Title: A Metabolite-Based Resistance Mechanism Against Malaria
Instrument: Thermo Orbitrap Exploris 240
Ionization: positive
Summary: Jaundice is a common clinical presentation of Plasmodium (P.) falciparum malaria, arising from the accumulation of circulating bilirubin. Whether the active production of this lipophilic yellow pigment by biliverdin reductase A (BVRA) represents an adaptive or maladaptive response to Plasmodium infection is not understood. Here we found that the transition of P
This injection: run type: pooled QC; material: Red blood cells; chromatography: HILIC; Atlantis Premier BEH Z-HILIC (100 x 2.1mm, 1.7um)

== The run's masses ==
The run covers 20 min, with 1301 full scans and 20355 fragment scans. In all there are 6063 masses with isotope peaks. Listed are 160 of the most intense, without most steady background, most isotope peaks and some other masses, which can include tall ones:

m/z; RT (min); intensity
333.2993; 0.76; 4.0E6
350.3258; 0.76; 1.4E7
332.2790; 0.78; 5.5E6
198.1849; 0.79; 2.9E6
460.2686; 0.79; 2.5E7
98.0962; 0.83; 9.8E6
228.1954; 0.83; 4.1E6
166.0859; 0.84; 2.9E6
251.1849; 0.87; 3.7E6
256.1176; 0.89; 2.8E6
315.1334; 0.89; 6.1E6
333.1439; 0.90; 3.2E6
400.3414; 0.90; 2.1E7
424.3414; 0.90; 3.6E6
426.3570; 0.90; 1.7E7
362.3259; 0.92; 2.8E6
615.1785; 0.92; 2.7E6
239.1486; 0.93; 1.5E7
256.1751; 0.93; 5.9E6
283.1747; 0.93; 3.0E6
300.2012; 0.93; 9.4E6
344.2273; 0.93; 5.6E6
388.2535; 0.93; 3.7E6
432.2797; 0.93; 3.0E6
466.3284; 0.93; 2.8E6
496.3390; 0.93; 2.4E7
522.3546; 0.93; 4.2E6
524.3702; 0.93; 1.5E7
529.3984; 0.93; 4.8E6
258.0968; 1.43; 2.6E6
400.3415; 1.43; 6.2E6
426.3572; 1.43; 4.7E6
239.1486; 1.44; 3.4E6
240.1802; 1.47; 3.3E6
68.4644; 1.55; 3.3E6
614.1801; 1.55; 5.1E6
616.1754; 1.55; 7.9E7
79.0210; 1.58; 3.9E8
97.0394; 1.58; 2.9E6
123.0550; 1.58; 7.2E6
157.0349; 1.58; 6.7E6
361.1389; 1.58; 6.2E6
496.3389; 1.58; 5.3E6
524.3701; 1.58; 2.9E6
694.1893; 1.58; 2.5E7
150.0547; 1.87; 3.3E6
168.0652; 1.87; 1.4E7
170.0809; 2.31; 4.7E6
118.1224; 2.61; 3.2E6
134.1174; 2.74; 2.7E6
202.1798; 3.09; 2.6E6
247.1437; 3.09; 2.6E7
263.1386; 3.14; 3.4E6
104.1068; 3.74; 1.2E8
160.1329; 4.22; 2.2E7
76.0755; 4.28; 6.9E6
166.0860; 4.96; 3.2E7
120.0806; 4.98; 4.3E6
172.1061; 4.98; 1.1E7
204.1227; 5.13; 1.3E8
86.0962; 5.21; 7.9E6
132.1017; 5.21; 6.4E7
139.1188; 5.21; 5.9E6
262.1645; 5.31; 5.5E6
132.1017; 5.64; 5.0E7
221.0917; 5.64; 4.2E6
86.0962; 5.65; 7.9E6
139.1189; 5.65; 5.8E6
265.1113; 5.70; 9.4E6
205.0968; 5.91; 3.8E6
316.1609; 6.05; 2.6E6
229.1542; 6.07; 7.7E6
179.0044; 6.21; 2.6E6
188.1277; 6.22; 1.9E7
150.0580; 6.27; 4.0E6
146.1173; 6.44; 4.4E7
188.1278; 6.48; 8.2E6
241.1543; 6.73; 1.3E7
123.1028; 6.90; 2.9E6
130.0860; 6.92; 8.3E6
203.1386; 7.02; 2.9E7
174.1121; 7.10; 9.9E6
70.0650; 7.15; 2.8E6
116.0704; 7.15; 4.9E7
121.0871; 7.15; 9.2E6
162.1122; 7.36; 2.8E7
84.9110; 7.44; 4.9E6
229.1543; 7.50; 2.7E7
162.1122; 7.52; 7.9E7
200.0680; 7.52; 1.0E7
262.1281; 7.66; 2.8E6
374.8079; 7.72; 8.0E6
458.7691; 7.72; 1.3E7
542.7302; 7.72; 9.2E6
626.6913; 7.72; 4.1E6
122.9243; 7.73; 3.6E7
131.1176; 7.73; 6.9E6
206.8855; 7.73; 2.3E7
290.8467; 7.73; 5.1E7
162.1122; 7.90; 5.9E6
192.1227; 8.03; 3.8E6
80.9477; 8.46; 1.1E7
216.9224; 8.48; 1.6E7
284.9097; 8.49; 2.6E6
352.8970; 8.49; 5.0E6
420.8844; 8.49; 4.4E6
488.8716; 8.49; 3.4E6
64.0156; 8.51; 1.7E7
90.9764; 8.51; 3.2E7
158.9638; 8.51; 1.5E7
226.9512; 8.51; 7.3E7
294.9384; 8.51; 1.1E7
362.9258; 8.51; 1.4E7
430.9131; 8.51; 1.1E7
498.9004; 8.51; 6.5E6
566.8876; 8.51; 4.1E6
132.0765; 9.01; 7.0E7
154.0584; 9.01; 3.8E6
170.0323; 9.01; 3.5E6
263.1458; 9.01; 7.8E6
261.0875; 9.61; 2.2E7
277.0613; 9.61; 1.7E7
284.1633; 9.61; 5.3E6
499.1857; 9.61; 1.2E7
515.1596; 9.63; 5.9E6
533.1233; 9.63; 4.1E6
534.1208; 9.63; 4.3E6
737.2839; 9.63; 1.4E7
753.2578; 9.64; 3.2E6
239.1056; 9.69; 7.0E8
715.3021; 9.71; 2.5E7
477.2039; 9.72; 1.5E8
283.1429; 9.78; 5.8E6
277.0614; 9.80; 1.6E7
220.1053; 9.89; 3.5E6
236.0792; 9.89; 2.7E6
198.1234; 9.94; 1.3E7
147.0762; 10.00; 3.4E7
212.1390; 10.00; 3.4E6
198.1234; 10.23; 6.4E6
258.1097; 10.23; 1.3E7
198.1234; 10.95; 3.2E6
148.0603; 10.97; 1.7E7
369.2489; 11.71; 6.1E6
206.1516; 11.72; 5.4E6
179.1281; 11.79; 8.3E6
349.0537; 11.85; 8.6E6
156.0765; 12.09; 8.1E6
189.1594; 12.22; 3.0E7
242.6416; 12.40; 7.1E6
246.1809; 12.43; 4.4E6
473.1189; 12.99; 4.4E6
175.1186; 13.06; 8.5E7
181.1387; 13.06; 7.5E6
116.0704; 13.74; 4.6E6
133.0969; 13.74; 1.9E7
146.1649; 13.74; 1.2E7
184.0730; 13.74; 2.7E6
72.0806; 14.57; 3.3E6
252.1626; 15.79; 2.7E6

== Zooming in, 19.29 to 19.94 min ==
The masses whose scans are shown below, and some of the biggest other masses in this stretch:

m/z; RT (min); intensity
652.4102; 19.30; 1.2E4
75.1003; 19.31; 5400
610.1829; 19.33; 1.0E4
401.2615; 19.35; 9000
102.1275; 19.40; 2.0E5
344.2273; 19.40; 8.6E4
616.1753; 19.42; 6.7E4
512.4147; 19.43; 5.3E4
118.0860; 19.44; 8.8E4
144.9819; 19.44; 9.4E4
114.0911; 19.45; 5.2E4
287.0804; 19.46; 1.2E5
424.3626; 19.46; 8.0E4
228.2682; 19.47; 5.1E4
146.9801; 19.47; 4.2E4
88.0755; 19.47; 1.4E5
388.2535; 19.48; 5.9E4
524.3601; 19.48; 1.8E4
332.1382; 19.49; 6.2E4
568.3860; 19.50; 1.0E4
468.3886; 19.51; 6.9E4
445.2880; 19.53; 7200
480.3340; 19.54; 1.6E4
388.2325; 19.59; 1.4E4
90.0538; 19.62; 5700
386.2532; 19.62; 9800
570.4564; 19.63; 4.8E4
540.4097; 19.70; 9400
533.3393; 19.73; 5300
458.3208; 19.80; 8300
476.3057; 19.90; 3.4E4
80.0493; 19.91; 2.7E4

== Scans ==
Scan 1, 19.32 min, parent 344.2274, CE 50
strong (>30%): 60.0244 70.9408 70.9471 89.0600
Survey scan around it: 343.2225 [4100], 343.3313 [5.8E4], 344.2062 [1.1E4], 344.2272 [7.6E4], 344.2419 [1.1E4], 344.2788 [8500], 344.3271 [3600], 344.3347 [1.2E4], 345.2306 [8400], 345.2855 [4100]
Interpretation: Tentative composition C14H34NO8+. Much of the strong signal is not assigned to this ion.

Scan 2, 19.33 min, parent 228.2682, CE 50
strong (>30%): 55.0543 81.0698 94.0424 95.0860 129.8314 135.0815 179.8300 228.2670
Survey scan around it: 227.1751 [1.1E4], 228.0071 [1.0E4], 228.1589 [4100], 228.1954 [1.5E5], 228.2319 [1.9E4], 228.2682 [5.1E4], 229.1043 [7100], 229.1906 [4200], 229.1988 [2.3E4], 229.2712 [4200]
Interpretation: Tentative composition C15H34N+. The spectrum may be mixed.

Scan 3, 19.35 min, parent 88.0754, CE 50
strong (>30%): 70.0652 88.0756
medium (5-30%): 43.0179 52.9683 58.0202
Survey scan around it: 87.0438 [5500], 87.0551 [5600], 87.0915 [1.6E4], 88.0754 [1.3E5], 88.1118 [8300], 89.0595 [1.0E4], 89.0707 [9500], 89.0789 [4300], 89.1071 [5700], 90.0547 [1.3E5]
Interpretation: Likely formula C4H9NO ([M+H]+, ion C4H10NO+). (p = 0.85).
Chance of each structure for C4H9NO [M+H]+: 32% 2-(1-Aziridinyl)ethanol, OCCN1CC1 | 3% (1-methylaziridin-2-yl)methanol, CN1CC1CO | 3% 3-aminobut-3-en-2-ol, C=C(N)C(C)O | 62% none of these
Peak assignments: 43.0179: C2H3O+ loss of C2H7N | 70.0652: C4H8N+ loss of H2O | 88.0756: C4H10NO+ precursor

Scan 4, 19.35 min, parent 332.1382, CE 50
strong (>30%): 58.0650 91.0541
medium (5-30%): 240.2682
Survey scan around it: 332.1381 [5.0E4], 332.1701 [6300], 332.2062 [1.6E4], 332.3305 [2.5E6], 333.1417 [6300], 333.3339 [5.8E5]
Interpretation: Ranked ion formulas (unconfirmed): C11H28NO6P2+, score 0.21. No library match. The spectrum may be mixed.

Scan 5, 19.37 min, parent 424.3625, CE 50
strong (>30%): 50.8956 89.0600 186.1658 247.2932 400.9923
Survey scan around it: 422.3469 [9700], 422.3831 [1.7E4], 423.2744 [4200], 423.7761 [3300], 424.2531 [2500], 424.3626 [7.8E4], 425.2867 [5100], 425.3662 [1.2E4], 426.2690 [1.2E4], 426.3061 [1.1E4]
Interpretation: Tentative composition C22H50NO6+. This scan alone may not settle the call. Much of the strong signal is not assigned to this ion.

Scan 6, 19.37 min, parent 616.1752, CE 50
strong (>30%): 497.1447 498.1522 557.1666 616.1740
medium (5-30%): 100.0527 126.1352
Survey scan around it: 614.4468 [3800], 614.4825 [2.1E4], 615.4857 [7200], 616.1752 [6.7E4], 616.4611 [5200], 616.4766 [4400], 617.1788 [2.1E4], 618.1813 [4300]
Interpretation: Ranked ion formulas (unconfirmed): C24H36NNaO14P+, score 0.08. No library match.

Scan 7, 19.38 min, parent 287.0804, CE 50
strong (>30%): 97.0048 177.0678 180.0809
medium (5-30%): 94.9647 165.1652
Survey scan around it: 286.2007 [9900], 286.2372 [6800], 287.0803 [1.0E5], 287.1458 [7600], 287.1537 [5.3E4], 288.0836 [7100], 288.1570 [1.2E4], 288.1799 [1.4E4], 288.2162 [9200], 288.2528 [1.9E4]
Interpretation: Tentatively CCC1(COP(C)(=O)OC)COP(C)(=O)OC1 (C9H20O6P2, [M+H]+). This scan alone may not settle the call. (p = 0.66).
Chance of each structure for C9H20O6P2 [M+H]+: 66% CCC1(COP(C)(=O)OC)COP(C)(=O)OC1 | 34% none of these
Peak assignments: 97.0048: CH6O3P+ | 177.0678: C7H14O3P+

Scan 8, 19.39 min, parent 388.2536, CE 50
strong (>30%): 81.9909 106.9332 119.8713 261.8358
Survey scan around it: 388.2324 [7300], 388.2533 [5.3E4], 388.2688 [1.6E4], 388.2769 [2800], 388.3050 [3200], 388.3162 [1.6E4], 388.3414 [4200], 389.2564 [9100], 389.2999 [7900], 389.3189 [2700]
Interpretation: Tentative composition C16H38NO9+. This scan alone may not settle the call. Much of the strong signal is not assigned to this ion.

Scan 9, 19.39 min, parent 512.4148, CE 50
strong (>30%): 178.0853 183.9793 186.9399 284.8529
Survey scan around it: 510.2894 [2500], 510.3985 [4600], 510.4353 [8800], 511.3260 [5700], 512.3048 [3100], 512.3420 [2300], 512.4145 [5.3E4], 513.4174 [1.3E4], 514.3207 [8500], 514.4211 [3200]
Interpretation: Tentative composition C26H58NO8+. This scan alone may not settle the call. Much of the strong signal is not assigned to this ion.

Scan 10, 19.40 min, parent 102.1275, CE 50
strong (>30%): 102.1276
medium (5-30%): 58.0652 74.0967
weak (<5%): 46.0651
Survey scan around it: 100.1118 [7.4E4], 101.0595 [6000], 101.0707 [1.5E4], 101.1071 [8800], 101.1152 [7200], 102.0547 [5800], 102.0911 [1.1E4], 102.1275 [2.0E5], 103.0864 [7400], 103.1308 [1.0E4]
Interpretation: [M+H]+ of C6H15N, probably Triethylamine, CCN(CC)CC. (p = 0.71). Likely class: Organonitrogen compounds.
Chance of each structure for C6H15N [M+H]+: 71% Triethylamine, CCN(CC)CC | 29% none of these
Peak assignments: 46.0651: C2H8N+ loss of C4H8 | 58.0652: C3H8N+ loss of C3H8 | 74.0967: C4H12N+ loss of C2H4 | 102.1276: C6H16N+ precursor

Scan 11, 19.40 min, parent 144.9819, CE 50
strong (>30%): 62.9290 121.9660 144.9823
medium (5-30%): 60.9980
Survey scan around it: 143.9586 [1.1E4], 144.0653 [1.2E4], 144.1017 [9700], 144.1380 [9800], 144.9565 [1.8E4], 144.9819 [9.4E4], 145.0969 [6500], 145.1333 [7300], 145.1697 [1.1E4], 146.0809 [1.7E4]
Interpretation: Likely inorganic or metal-containing ion. This scan alone may not settle the call. (p = 0.78)

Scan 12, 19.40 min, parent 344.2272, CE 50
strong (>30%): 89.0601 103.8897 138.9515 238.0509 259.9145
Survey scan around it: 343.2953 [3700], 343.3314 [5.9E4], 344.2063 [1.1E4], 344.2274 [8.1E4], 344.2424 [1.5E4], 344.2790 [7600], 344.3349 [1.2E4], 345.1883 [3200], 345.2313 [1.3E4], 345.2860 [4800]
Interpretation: [M+NH4]+ of C14H30O8, probably heptaethylene glycol, OCCOCCOCCOCCOCCOCCOCCO. Much of the strong signal is not assigned to this ion.

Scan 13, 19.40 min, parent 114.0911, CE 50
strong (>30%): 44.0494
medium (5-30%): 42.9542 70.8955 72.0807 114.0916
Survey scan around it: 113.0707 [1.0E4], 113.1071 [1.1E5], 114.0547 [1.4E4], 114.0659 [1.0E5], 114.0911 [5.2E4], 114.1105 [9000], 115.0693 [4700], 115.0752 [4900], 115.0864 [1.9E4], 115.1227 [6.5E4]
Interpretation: Likely formula C6H11NO ([M+H]+, ion C6H12NO+). (p = 0.80) The spectrum may be mixed.
Chance of each structure for C6H11NO [M+H]+: 24% 1-(2,3-dimethylaziridin-1-yl)ethanone, CC(=O)N1C(C)C1C | 7% 1-(2,2-dimethylaziridin-1-yl)ethanone, CC(=O)N1CC1(C)C | 69% none of these
Peak assignments: 44.0494: C2H6N+ loss of C4H6O | 72.0807: C4H10N+ loss of C2H2O | 114.0916: C6H12NO+ precursor

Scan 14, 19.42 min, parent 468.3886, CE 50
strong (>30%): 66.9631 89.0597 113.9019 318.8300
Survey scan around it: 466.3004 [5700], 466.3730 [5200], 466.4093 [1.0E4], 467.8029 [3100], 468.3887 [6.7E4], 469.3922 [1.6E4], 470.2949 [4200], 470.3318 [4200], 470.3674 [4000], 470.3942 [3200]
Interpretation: Tentative composition C24H54NO7+. Much of the strong signal is not assigned to this ion.

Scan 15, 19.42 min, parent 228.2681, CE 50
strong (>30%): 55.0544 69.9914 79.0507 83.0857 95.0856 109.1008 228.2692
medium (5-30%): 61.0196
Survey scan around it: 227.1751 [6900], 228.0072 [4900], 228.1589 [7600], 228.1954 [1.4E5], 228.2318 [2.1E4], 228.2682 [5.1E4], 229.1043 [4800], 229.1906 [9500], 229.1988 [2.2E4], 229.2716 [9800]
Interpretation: Tentative composition C15H34N+. The spectrum may be mixed.

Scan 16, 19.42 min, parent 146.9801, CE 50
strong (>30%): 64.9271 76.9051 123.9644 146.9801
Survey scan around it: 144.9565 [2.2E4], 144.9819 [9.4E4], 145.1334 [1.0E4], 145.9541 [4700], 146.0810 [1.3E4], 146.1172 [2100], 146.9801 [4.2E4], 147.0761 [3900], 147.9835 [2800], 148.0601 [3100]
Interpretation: Likely inorganic or metal-containing ion. This scan alone may not settle the call. (p = 0.78)

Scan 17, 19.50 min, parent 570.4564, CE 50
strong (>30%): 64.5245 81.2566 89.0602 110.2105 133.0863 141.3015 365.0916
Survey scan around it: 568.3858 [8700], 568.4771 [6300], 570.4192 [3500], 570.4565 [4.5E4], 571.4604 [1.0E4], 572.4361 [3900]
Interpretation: Tentative composition C29H64NO9+. Much of the strong signal is not assigned to this ion.

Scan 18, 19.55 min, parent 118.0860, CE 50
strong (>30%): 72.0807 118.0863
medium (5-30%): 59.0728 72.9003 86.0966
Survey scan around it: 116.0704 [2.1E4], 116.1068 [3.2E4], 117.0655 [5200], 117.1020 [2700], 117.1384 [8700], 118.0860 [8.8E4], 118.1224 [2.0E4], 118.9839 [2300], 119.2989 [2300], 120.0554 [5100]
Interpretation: Ion formula C5H12NO2+; adduct and structure open. (p = 1.00). Likely class: Carboxylic acids and derivatives.
Peak assignments: 72.0807: C4H10N+ loss of CH2O2 | 118.0863: C5H12NO2+ precursor

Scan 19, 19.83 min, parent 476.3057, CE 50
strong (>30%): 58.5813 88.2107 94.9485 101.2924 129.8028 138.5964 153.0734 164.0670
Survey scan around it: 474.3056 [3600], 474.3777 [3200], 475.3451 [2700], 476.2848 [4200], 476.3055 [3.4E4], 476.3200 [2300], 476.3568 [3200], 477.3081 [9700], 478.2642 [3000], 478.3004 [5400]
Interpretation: Tentative composition C20H46NO11+. This scan alone may not settle the call. Much of the strong signal is not assigned to this ion.

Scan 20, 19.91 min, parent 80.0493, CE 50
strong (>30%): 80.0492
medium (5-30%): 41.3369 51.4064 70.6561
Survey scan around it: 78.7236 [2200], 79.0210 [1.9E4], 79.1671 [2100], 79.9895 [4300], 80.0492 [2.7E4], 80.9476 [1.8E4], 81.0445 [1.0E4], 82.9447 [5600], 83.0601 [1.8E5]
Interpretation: Ion formula C5H6N+; adduct and structure open. Possibly formed in the source.

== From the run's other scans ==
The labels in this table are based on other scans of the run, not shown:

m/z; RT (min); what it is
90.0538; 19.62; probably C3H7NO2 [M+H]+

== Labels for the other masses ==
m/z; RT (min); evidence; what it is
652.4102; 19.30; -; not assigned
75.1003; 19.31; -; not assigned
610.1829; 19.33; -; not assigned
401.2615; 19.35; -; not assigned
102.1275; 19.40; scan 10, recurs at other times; likely Triethylamine, C6H15N [M+H]+, usually a lab contaminant (perhaps background, or a peak's tail)
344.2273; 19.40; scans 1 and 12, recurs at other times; likely heptaethylene glycol, C14H30O8 [M+NH4]+ (the spectrum may be mixed), usually a lab contaminant (perhaps background, or a peak's tail)
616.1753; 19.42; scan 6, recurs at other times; not assigned (perhaps background, or a peak's tail)
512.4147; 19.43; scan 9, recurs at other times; tentatively C26H58NO8+ (the spectrum may be mixed) (perhaps background, or a peak's tail)
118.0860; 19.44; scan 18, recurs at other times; C5H12NO2+ (perhaps background, or a peak's tail)
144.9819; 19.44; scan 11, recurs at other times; probably an inorganic or metal-containing ion (perhaps background, or a peak's tail)
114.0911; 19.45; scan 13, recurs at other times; probably C6H11NO [M+H]+ (the spectrum may be mixed) (perhaps background, or a peak's tail)
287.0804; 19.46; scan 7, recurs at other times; tentatively CCC1(COP(C)(=O)OC)COP(C)(=O)OC1, C9H20O6P2 [M+H]+, usually a lab contaminant (perhaps background, or a peak's tail)
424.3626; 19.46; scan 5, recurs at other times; tentatively C22H50NO6+ (the spectrum may be mixed) (perhaps background, or a peak's tail)
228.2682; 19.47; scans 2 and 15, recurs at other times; tentatively C15H34N+ (the spectrum may be mixed) (perhaps background, or a peak's tail)
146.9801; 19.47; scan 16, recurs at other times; probably an inorganic or metal-containing ion (perhaps background, or a peak's tail)
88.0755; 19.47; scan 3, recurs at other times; probably C4H9NO [M+H]+ (perhaps background, or a peak's tail)
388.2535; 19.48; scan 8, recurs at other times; tentatively C16H38NO9+ (the spectrum may be mixed) (perhaps background, or a peak's tail)
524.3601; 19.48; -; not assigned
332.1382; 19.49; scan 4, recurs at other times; not assigned (perhaps background, or a peak's tail)
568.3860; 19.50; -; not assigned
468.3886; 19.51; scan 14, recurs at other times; tentatively C24H54NO7+ (the spectrum may be mixed) (perhaps background, or a peak's tail)
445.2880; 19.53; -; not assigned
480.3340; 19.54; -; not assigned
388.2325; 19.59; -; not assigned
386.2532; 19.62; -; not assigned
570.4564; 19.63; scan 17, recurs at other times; tentatively C29H64NO9+ (the spectrum may be mixed) (perhaps background, or a peak's tail)
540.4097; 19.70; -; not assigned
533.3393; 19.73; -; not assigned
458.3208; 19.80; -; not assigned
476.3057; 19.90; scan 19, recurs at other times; tentatively C20H46NO11+ (the spectrum may be mixed) (perhaps background, or a peak's tail)
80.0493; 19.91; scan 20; probably C5H6N+